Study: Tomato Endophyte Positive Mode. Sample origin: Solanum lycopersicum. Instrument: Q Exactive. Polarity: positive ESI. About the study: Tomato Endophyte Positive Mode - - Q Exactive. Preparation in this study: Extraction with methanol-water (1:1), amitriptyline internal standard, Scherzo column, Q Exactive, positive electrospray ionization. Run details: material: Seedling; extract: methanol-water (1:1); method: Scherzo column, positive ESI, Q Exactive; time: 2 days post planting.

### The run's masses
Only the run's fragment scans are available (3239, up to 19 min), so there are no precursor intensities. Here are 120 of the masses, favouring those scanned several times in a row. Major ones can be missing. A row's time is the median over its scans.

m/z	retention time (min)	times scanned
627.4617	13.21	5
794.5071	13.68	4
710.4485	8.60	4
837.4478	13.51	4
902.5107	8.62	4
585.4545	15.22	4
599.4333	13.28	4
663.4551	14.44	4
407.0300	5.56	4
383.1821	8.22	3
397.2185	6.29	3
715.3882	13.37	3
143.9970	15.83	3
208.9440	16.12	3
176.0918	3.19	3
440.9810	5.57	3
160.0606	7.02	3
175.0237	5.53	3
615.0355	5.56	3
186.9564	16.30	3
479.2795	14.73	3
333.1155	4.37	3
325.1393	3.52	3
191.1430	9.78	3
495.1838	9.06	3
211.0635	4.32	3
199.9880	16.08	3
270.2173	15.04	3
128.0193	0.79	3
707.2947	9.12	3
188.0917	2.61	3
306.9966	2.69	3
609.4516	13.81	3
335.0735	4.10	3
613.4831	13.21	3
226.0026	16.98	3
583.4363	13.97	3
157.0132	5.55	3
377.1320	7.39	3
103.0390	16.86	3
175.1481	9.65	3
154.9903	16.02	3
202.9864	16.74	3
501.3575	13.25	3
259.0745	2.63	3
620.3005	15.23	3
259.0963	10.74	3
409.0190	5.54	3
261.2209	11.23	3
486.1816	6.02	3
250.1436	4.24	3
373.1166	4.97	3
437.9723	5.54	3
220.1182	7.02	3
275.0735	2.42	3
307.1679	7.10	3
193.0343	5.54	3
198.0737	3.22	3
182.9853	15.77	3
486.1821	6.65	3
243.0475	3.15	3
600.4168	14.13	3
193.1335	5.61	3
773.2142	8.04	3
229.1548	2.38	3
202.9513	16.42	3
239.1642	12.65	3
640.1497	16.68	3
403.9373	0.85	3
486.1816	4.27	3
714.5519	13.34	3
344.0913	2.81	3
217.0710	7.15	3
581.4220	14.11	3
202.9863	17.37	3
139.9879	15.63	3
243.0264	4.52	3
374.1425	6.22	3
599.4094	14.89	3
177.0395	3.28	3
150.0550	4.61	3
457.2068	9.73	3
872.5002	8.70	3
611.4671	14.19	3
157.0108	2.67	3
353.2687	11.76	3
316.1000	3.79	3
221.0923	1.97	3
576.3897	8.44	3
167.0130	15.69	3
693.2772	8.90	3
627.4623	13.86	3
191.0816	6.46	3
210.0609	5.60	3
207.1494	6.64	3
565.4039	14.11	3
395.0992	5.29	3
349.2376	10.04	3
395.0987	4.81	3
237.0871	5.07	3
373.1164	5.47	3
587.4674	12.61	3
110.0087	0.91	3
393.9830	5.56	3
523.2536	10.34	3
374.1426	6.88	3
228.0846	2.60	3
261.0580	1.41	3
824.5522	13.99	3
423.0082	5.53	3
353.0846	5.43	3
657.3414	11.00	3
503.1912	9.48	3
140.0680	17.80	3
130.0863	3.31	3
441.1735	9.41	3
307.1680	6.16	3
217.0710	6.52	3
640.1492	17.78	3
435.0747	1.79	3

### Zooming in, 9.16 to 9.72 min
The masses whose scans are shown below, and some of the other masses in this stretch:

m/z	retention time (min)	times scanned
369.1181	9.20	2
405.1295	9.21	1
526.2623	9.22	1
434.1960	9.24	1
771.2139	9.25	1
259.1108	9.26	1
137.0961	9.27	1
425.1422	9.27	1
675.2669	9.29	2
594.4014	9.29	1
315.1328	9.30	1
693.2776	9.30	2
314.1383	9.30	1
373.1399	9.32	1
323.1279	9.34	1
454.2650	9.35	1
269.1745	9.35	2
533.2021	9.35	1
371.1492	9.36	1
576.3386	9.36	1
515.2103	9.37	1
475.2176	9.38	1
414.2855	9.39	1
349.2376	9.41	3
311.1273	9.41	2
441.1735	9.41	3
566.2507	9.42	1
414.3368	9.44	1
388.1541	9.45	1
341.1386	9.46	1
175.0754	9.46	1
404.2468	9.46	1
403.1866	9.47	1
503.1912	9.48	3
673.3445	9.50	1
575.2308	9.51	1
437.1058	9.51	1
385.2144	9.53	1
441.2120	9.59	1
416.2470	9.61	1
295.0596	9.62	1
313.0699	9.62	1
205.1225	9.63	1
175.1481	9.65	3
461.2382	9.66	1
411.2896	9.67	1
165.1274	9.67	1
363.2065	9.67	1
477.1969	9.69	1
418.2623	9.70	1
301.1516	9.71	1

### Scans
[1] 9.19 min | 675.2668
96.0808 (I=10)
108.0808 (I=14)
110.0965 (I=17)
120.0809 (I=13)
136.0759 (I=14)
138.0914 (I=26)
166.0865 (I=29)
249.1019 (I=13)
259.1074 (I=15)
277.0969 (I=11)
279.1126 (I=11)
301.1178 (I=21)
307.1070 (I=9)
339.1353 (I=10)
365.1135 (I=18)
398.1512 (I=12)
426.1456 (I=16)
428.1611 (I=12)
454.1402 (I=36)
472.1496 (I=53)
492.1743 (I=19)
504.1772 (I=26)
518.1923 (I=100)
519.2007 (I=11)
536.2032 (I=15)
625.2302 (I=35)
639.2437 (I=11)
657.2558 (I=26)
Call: C35H39N4O10+; most likely C35H38N4O10 as [M+H]+. No structure assigned. Estimated probability 0.94. Class: Tetrapyrroles and derivatives.
Peak assignments:
96.0808 C6H10N+
108.0808 C7H10N+
110.0965 C7H12N+
120.0809 C8H10N+
136.0759 C8H10NO+
138.0914 C8H12NO+
166.0865 C9H12NO2+
249.1019 C16H13N2O+
259.1074 C14H15N2O3+
277.0969 C17H13N2O2+
279.1126 C17H15N2O2+
301.1178 C16H17N2O4+
307.1070 C18H15N2O3+
339.1353 C19H19N2O4+
365.1135 C20H17N2O5+
398.1512 C24H20N3O3+
426.1456 C25H20N3O4+
428.1611 C25H22N3O4+
454.1402 C26H20N3O5+
472.1496 C26H22N3O6+
492.1743 C23H28N2O10+•
504.1772 C27H26N3O7+
518.1923 C28H28N3O7+
519.2007 C30H31O8+
536.2032 C28H30N3O8+
625.2302 C34H33N4O8+
639.2437 C35H35N4O8+
657.2558 C35H37N4O9+

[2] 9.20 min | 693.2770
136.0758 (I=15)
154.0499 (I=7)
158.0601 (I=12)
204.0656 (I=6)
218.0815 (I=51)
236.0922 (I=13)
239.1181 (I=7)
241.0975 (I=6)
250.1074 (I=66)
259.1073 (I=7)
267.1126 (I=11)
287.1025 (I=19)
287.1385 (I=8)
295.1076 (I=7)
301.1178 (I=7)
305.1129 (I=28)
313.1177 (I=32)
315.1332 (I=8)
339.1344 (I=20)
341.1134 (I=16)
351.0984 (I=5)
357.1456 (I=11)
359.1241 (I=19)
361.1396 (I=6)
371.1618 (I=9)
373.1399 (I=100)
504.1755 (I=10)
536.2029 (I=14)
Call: Tentative composition C35H41N4O11+. This scan alone may not settle the call. Estimated probability 0.69.
Peak assignments:
136.0758 C8H10NO+
154.0499 C7H8NO3+
158.0601 C10H8NO+
204.0656 C11H10NO3+
218.0815 C12H12NO3+
236.0922 C12H14NO4+
239.1181 C15H15N2O+
241.0975 C14H13N2O2+
250.1074 C13H16NO4+
259.1073 C14H15N2O3+
267.1126 C16H15N2O2+
287.1025 C15H15N2O4+
287.1385 C16H19N2O3+
295.1076 C17H15N2O3+
301.1178 C16H17N2O4+
305.1129 C15H17N2O5+
313.1177 C17H17N2O4+
315.1332 C17H19N2O4+
339.1344 C19H19N2O4+
341.1134 C18H17N2O5+
351.0984 C19H15N2O5+
357.1456 C19H21N2O5+
359.1241 C18H19N2O6+
361.1396 C18H21N2O6+
371.1618 C20H23N2O5+
373.1399 C19H21N2O6+
504.1755 C27H26N3O7+
536.2029 C28H30N3O8+

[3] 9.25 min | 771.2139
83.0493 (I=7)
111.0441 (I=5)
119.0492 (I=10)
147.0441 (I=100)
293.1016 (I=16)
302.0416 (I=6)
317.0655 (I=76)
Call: Ion formula C37H39O18+; adduct and structure open. Estimated probability 0.96. Class: Flavonoids.
Peak assignments:
83.0493 C5H7O+
111.0441 C6H7O2+
119.0492 C8H7O+
147.0441 C9H7O2+
293.1016 C15H17O6+
317.0655 C16H13O7+

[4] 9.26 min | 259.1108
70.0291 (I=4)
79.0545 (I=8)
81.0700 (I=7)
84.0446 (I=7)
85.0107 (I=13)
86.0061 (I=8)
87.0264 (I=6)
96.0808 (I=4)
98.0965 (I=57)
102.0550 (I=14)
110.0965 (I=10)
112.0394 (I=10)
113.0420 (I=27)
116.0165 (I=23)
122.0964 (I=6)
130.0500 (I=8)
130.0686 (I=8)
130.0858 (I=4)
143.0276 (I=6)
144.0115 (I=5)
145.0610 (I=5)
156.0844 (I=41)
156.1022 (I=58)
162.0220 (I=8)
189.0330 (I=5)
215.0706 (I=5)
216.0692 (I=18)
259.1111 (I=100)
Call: C11H19N2O3S+; most likely C11H18N2O3S as [M+H]+. No structure assigned. Estimated probability 0.90. Class: Carboxylic acids and derivatives.
Peak assignments:
70.0291 C3H4NO+
79.0545 C6H7+
81.0700 C6H9+
84.0446 C4H6NO+
85.0107 C4H5S+
86.0061 C3H4NS+
87.0264 C4H7S+
96.0808 C6H10N+
98.0965 C6H12N+
102.0550 C4H8NO2+
110.0965 C7H12N+
112.0394 C5H6NO2+
113.0420 C6H9S+
116.0165 C4H6NOS+
122.0964 C8H12N+
130.0500 C5H8NO3+
130.0686 C6H12NS+
130.0858 C6H12NO2+
143.0276 C5H7N2OS+
144.0115 C5H6NO2S+
145.0610 C5H9N2O3+
156.0844 C8H14NS+
156.1022 C8H14NO2+
162.0220 C5H8NO3S+
189.0330 C6H9N2O3S+
216.0692 C9H14NO3S+
259.1111 precursor

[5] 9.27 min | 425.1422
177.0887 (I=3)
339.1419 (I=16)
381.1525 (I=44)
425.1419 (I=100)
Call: C18H26NaO10+; most likely C18H26O10 as [M+Na]+. No structure assigned. Estimated probability 0.98.
Peak assignments:
177.0887 C9H14NaO2+
339.1419 C15H24NaO7+
381.1525 C17H26NaO8+
425.1419 precursor

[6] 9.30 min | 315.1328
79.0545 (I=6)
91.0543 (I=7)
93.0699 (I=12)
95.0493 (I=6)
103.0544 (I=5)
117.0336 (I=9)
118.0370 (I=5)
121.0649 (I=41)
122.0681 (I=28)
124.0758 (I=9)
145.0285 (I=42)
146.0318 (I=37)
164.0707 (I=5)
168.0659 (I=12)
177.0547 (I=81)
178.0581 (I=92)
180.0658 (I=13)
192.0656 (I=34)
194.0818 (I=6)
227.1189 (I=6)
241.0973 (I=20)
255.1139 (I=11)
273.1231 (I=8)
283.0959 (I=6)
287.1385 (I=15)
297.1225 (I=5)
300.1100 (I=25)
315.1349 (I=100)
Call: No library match. No confident formula. Precursor loses CO to 287.1385. Small ions: 168.0659 C8H10NO3+, 124.0758 C7H10NO+, 121.0649 C8H9O+, 103.0544 C8H7+, 95.0493 C6H7O+, 93.0699 C7H9+, 91.0543 C7H7+, 79.0545 C6H7+.

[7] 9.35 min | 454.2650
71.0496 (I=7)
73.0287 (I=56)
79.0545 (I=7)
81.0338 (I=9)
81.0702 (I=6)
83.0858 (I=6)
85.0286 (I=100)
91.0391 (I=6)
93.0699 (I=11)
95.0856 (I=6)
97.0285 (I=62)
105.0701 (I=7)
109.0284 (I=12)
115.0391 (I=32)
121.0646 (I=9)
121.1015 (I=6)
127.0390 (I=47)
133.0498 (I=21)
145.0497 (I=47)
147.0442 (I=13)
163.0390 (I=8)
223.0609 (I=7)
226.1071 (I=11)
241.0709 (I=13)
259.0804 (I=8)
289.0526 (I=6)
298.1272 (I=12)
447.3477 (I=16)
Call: Level 3: related to the [M+NH4]+ ion of 2-octoxy-6-[[(2S,3R,4S,5R)-3,4,5-trihydroxyoxan-2-yl]oxymethyl]oxane-3,4,5-triol, CCCCCCCCOC1OC(COC2OCC(O)C(O)C2O)C(O)C(O)C1O, with +C (+12.0000 Da). Formula C20H36O10, [M+NH4]+. The link is tentative.
Peak assignments:
71.0496 C4H7O+
73.0287 C3H5O2+
81.0338 C5H5O+
85.0286 C4H5O2+
91.0391 C3H7O3+
97.0285 C5H5O2+
109.0284 C6H5O2+
115.0391 C5H7O3+
127.0390 C6H7O3+
133.0498 C5H9O4+
145.0497 C6H9O4+
223.0609 C11H11O5+
241.0709 C11H13O6+

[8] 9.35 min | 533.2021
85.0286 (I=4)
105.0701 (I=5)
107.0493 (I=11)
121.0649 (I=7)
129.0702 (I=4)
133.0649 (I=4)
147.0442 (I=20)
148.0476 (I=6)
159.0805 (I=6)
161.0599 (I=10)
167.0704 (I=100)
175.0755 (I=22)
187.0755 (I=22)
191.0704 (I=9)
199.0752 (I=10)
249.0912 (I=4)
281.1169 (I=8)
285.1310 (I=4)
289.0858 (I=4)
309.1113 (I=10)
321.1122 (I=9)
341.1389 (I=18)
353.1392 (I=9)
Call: Ion formula C27H33O11+; adduct and structure open. Estimated probability 1.00.
Peak assignments:
85.0286 C4H5O2+
105.0701 C8H9+
107.0493 C7H7O+
121.0649 C8H9O+
129.0702 C10H9+
133.0649 C9H9O+
147.0442 C9H7O2+
159.0805 C11H11O+
161.0599 C10H9O2+
167.0704 C9H11O3+
175.0755 C11H11O2+
187.0755 C12H11O2+
191.0704 C11H11O3+
199.0752 C13H11O2+
249.0912 C17H13O2+
281.1169 C18H17O3+
289.0858 C19H13O3+
309.1113 C19H17O4+
321.1122 C20H17O4+
341.1389 C20H21O5+
353.1392 C21H21O5+

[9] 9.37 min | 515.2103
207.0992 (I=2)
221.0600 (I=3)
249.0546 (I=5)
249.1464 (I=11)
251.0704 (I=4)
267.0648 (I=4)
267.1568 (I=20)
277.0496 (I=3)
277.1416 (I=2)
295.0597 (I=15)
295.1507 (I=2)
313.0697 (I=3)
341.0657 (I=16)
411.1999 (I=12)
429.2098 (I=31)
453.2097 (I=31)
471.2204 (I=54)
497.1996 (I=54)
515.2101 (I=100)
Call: C22H36NaO12+; most likely C22H36O12 as [M+Na]+. No structure assigned. Estimated probability 0.95.
Peak assignments:
207.0992 C10H16NaO3+
221.0600 C15H9O2+
249.0546 C16H9O3+
249.1464 C13H22NaO3+
251.0704 C16H11O3+
267.0648 C16H11O4+
267.1568 C13H24NaO4+
277.0496 C17H9O4+
277.1416 C14H22NaO4+
295.1507 C14H24NaO5+
429.2098 C19H34NaO9+
453.2097 C21H34NaO9+
471.2204 C21H36NaO10+
497.1996 C22H34NaO11+
515.2101 precursor

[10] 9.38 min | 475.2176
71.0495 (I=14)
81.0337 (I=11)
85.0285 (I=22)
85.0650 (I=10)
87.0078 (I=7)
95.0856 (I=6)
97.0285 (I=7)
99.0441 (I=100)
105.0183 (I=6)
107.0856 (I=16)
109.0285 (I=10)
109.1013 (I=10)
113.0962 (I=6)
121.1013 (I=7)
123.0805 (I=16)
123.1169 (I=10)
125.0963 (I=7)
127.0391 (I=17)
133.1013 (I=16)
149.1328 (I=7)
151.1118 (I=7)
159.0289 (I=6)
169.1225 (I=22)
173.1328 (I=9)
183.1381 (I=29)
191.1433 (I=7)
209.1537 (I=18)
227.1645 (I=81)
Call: C22H35O11+; most likely C22H34O11 as [M+H]+. No structure assigned. Estimated probability 0.82.
Peak assignments:
71.0495 C4H7O+
81.0337 C5H5O+
85.0285 C4H5O2+
85.0650 C5H9O+
87.0078 C3H3O3+
95.0856 C7H11+
97.0285 C5H5O2+
99.0441 C5H7O2+
105.0183 C3H5O4+
107.0856 C8H11+
109.0285 C6H5O2+
109.1013 C8H13+
113.0962 C7H13O+
121.1013 C9H13+
123.0805 C8H11O+
123.1169 C9H15+
125.0963 C8H13O+
127.0391 C6H7O3+
133.1013 C10H13+
149.1328 C11H17+
151.1118 C10H15O+
159.0289 C6H7O5+
169.1225 C10H17O2+
173.1328 C13H17+
183.1381 C11H19O2+
191.1433 C13H19O+
209.1537 C13H21O2+
227.1645 C13H23O3+

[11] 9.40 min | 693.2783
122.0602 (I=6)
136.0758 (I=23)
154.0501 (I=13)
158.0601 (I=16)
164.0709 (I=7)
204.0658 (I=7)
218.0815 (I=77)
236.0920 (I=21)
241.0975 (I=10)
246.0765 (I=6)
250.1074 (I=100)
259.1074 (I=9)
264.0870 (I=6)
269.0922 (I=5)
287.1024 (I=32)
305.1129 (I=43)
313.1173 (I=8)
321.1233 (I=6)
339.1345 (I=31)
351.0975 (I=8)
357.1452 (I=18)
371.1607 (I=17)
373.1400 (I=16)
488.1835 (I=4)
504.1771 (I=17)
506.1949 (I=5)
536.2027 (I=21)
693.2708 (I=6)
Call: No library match. No confident formula. Small ions: 154.0501 C7H8NO3+, 136.0758 C8H10NO+, 122.0602 C7H8NO+.

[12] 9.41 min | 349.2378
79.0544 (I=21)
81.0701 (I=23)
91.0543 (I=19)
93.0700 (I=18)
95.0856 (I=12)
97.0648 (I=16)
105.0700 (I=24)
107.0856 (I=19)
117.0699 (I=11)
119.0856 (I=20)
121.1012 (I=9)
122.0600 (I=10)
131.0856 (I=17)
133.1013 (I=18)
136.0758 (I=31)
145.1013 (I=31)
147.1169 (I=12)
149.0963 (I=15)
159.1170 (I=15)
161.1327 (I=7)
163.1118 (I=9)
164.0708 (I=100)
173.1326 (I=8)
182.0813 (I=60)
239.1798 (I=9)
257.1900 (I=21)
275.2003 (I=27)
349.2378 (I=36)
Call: Tentative composition C21H33O4+. Estimated probability 0.66.
Peak assignments:
79.0544 C6H7+
81.0701 C6H9+
91.0543 C7H7+
93.0700 C7H9+
95.0856 C7H11+
97.0648 C6H9O+
105.0700 C8H9+
107.0856 C8H11+
117.0699 C9H9+
119.0856 C9H11+
121.1012 C9H13+
131.0856 C10H11+
133.1013 C10H13+
145.1013 C11H13+
147.1169 C11H15+
149.0963 C10H13O+
159.1170 C12H15+
161.1327 C12H17+
163.1118 C11H15O+
173.1326 C13H17+
239.1798 C18H23+
257.1900 C18H25O+
275.2003 C18H27O2+
349.2378 precursor
Chance of each structure:
CC12CCC(O)CC1CCC1C2C(O)CC2(C)C1CCC2(O)C(=O)CO as [M+H-H2O]+ 10%
5beta-dihydrocorticosterone, CC12CC(O)C3C(CCC4CC(=O)CCC43C)C1CCC2C(=O)CO as [M+H]+ 3%
something else 87%

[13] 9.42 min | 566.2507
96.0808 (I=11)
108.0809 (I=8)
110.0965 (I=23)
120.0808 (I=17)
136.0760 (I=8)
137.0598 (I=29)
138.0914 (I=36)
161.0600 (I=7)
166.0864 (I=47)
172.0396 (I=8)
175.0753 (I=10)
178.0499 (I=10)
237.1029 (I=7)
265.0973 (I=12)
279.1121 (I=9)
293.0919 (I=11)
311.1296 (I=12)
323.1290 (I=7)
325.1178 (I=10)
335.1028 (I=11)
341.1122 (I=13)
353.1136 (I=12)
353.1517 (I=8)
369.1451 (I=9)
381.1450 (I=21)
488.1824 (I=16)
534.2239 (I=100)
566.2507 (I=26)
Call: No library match. No confident formula. Precursor loses CH4O to 534.2239. Small ions: 138.0914 C8H12NO+, 136.0760 C8H10NO+, 120.0808 C8H10N+, 110.0965 C7H12N+, 108.0809 C7H10N+, 96.0808 C6H10N+.

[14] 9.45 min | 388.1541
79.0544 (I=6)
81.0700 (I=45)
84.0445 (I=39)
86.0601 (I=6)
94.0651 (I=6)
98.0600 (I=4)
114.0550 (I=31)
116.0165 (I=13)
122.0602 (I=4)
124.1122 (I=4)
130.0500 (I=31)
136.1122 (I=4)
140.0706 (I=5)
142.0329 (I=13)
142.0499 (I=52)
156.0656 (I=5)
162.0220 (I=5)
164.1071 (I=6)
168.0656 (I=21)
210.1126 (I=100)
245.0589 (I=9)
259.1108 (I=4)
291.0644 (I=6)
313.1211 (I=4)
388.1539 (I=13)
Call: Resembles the [M+H]+ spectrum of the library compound (CCC=CCCCNC(CCC(=O)NC(CS)C(=O)NCC(=O)O)C(=O)O, m/z 404.1850); the precursor differs by -CH4. So [M+H]+ of C16H25N3O6S. Treat the relationship as a lead only.
Peak assignments:
81.0700 C6H9+
84.0445 C4H6NO+
98.0600 C5H8NO+
114.0550 C5H8NO2+
116.0165 C4H6NOS+
130.0500 C5H8NO3+
136.1122 C9H14N+
142.0329 C6H8NOS+
142.0499 C6H8NO3+
162.0220 C5H8NO3S+
164.1071 C10H14NO+
210.1126 C11H16NO3+
245.0589 C9H13N2O4S+
291.0644 C10H15N2O6S+
313.1211 C14H21N2O4S+
388.1539 precursor

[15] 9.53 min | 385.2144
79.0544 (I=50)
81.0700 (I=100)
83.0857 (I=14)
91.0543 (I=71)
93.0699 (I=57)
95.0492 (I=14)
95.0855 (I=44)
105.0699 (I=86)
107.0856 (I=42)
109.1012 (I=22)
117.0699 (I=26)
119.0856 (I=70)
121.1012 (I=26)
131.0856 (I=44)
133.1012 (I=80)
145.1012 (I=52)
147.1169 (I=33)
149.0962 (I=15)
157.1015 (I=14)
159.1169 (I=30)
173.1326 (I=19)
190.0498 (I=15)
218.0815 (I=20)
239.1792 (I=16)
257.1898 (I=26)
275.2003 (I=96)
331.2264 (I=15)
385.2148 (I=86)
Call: Formula C22H34O3 ([M+K]+), rings plus double bonds: 6. No structure assigned.
Peak assignments:
79.0544 C6H7+
81.0700 C6H9+
83.0857 C6H11+
91.0543 C7H7+
93.0699 C7H9+
95.0492 C6H7O+
95.0855 C7H11+
105.0699 C8H9+
107.0856 C8H11+
109.1012 C8H13+
117.0699 C9H9+
119.0856 C9H11+
121.1012 C9H13+
131.0856 C10H11+
133.1012 C10H13+
145.1012 C11H13+
147.1169 C11H15+
149.0962 C10H13O+
157.1015 C12H13+
159.1169 C12H15+
173.1326 C13H17+
239.1792 C18H23+
257.1898 C18H25O+
275.2003 C18H27O2+
331.2264 C21H31O3+
385.2148 precursor

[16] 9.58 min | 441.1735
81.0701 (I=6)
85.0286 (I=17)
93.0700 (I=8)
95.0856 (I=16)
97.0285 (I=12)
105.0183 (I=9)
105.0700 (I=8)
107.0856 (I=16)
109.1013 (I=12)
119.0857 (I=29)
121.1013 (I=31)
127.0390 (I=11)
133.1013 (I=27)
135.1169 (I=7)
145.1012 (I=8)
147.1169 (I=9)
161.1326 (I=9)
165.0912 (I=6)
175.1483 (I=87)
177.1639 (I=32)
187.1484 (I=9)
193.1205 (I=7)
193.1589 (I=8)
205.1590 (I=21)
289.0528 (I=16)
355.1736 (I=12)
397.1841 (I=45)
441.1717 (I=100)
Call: C19H30NaO10+; most likely C19H30O10 as [M+Na]+. No structure assigned. This scan alone may not settle the call. Estimated probability 0.90.
Peak assignments:
81.0701 C6H9+
85.0286 C4H5O2+
93.0700 C7H9+
95.0856 C7H11+
97.0285 C5H5O2+
105.0183 C3H5O4+
105.0700 C8H9+
107.0856 C8H11+
109.1013 C8H13+
119.0857 C9H11+
121.1013 C9H13+
127.0390 C6H7O3+
133.1013 C10H13+
135.1169 C10H15+
145.1012 C11H13+
147.1169 C11H15+
161.1326 C12H17+
165.0912 C10H13O2+
175.1483 C13H19+
177.1639 C13H21+
187.1484 C14H19+
193.1205 C10H18NaO2+
193.1589 C13H21O+
205.1590 C14H21O+
289.0528 C9H14NaO9+
355.1736 C16H28NaO7+
397.1841 C18H30NaO8+
441.1717 precursor
Chance of each structure for C19H30O10 [M+Na]+:
CC(C)C1=CC(OC2OC(COC(=O)CC(=O)O)C(O)C(O)C2O)C(C)(O)CC1 14%
C=CC(C)(O)CCC=C(C)COC1OC(COC(=O)CC(=O)O)C(O)C(O)C1O (in silico) 4%
something else 82%

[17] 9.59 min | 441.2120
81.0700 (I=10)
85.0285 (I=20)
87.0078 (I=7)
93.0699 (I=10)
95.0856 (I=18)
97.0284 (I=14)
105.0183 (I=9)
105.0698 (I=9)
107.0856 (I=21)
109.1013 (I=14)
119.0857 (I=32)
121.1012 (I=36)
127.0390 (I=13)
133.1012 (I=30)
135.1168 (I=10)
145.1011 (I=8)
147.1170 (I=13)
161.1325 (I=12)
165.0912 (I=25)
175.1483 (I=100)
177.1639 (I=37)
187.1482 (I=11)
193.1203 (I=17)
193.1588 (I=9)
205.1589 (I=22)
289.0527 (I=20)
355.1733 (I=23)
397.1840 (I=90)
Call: Ion formula C22H33O9+; adduct and structure open. Estimated probability 0.97.
Peak assignments:
81.0700 C6H9+
85.0285 C4H5O2+
87.0078 C3H3O3+
93.0699 C7H9+
95.0856 C7H11+
97.0284 C5H5O2+
105.0183 C3H5O4+
105.0698 C8H9+
107.0856 C8H11+
109.1013 C8H13+
119.0857 C9H11+
121.1012 C9H13+
127.0390 C6H7O3+
133.1012 C10H13+
135.1168 C10H15+
145.1011 C11H13+
147.1170 C11H15+
161.1325 C12H17+
165.0912 C10H13O2+
175.1483 C13H19+
177.1639 C13H21+
187.1482 C14H19+
193.1588 C13H21O+
205.1589 C14H21O+

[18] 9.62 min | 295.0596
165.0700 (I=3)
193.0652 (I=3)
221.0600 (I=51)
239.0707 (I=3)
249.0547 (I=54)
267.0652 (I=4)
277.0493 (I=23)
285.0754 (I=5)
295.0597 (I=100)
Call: Ion formula C17H11O5+; adduct and structure open. Estimated probability 0.97.
Peak assignments:
165.0700 C13H9+
193.0652 C14H9O+
221.0600 C15H9O2+
239.0707 C15H11O3+
249.0547 C16H9O3+
267.0652 C16H11O4+
277.0493 C17H9O4+
295.0597 precursor

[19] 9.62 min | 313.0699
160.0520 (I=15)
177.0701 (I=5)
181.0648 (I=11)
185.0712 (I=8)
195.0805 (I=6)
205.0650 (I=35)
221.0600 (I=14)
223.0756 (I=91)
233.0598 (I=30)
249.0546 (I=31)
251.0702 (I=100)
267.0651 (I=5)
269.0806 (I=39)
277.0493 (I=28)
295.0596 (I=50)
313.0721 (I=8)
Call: [M+H]+, C17H12O6, O=C(O)c1cc(-c2ccc(O)c(O)c2)c2cc(O)c(O)cc2c1, 4-(3,4-dihydroxyphenyl)-6,7-dihydroxynaphthalene-2-carboxylic acid [level 2]. Class: Benzenoids / Naphthalenes.
Peak assignments:
160.0520 C10H8O2+•
177.0701 C14H9+
181.0648 C13H9O+
195.0805 C14H11O+
205.0650 C15H9O+
221.0600 C15H9O2+
223.0756 C15H11O2+
233.0598 C16H9O2+
249.0546 C16H9O3+
251.0702 C16H11O3+
267.0651 C16H11O4+
269.0806 C16H13O4+
277.0493 C17H9O4+
295.0596 C17H11O5+
313.0721 precursor

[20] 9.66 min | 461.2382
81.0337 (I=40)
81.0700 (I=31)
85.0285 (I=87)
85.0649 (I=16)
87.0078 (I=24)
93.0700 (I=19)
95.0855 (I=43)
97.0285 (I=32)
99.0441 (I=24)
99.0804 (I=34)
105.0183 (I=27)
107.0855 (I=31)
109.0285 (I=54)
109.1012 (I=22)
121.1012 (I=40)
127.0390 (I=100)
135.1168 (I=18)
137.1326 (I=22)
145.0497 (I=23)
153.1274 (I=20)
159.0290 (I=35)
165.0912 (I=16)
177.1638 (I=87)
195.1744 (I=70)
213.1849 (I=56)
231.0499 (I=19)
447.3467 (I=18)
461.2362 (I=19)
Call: C22H37O10+; most likely C22H36O10 as [M+H]+. No structure assigned. Estimated probability 0.84.
Peak assignments:
81.0337 C5H5O+
81.0700 C6H9+
85.0285 C4H5O2+
85.0649 C5H9O+
87.0078 C3H3O3+
93.0700 C7H9+
95.0855 C7H11+
97.0285 C5H5O2+
99.0441 C5H7O2+
99.0804 C6H11O+
105.0183 C3H5O4+
107.0855 C8H11+
109.0285 C6H5O2+
109.1012 C8H13+
121.1012 C9H13+
127.0390 C6H7O3+
135.1168 C10H15+
137.1326 C10H17+
145.0497 C6H9O4+
153.1274 C10H17O+
159.0290 C6H7O5+
165.0912 C10H13O2+
177.1638 C13H21+
195.1744 C13H23O+
213.1849 C13H25O2+
231.0499 C9H11O7+
461.2362 precursor

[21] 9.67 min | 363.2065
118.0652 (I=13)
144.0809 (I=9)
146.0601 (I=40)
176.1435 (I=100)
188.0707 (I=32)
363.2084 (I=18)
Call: Tentative composition C23H27N2O2+. Estimated probability 0.83.
Peak assignments:
118.0652 C8H8N+
144.0809 C10H10N+
146.0601 C9H8NO+
176.1435 C12H18N+
188.0707 C11H10NO2+
363.2084 precursor

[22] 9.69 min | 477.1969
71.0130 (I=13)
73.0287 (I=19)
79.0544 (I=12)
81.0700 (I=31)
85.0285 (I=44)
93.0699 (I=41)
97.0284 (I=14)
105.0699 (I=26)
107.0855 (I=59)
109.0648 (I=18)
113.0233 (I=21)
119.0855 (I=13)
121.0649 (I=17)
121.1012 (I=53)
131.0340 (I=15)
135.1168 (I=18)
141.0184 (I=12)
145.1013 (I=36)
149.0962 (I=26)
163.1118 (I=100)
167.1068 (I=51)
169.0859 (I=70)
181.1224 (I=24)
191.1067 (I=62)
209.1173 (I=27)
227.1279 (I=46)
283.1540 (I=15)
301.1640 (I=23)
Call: C21H33O12+; most likely C21H32O12 as [M+H]+. No structure assigned. Estimated probability 0.71.
Peak assignments:
71.0130 C3H3O2+
73.0287 C3H5O2+
79.0544 C6H7+
81.0700 C6H9+
85.0285 C4H5O2+
93.0699 C7H9+
97.0284 C5H5O2+
105.0699 C8H9+
107.0855 C8H11+
109.0648 C7H9O+
113.0233 C5H5O3+
119.0855 C9H11+
121.0649 C8H9O+
121.1012 C9H13+
131.0340 C5H7O4+
135.1168 C10H15+
141.0184 C6H5O4+
145.1013 C11H13+
149.0962 C10H13O+
163.1118 C11H15O+
167.1068 C10H15O2+
169.0859 C9H13O3+
181.1224 C11H17O2+
191.1067 C12H15O2+
209.1173 C12H17O3+
227.1279 C12H19O4+
283.1540 C15H23O5+
301.1640 C15H25O6+

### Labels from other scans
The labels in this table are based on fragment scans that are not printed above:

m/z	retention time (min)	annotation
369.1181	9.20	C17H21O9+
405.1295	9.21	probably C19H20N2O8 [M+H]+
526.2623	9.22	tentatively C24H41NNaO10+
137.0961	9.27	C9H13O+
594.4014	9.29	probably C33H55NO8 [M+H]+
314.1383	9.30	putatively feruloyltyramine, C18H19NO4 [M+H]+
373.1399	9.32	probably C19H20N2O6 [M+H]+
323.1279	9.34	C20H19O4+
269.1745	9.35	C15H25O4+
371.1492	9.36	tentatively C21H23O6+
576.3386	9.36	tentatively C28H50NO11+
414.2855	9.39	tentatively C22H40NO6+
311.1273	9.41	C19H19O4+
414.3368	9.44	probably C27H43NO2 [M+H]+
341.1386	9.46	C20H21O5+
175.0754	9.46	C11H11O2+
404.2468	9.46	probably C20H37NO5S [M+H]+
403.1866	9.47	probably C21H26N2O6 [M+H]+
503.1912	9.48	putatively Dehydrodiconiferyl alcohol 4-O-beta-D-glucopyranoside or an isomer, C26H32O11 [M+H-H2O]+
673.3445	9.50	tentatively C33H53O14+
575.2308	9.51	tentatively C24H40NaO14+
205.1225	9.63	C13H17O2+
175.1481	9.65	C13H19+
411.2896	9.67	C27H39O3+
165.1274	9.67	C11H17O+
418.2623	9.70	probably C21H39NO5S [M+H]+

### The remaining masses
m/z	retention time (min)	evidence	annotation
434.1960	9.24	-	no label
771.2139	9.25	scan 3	C37H39O18+
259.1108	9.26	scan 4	probably C11H18N2O3S [M+H]+
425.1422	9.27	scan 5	probably C18H26O10 [M+Na]+
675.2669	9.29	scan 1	probably C35H38N4O10 [M+H]+
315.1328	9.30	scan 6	no label
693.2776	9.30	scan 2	tentatively C35H41N4O11+
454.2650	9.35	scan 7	probably C20H36O10 [M+NH4]+
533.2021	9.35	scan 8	C27H33O11+
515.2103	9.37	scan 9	probably C22H36O12 [M+Na]+
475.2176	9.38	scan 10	probably C22H34O11 [M+H]+
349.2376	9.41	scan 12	tentatively C21H33O4+
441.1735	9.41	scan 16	probably C19H30O10 [M+Na]+
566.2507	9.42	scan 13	no label
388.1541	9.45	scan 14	probably C16H25N3O6S [M+H]+
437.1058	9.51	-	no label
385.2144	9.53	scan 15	probably C22H34O3 [M+K]+
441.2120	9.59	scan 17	C22H33O9+
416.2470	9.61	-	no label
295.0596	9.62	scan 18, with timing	probably [M+H-H2O]+ of the molecule that gives 313.0699 (C17H12O6)
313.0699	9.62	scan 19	putatively 4-(3,4-dihydroxyphenyl)-6,7-dihydroxynaphthalene-2-carboxylic acid, C17H12O6 [M+H]+
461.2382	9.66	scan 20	probably C22H36O10 [M+H]+
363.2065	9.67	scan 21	tentatively C23H27N2O2+
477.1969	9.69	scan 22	probably C21H32O12 [M+H]+
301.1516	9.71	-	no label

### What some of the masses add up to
- At 9.62 min, 2 masses probably come from one molecule, putatively 4-(3,4-dihydroxyphenyl)-6,7-dihydroxynaphthalene-2-carboxylic acid (C17H12O6): 313.0699 [M+H]+ and 295.0596 [M+H-H2O]+.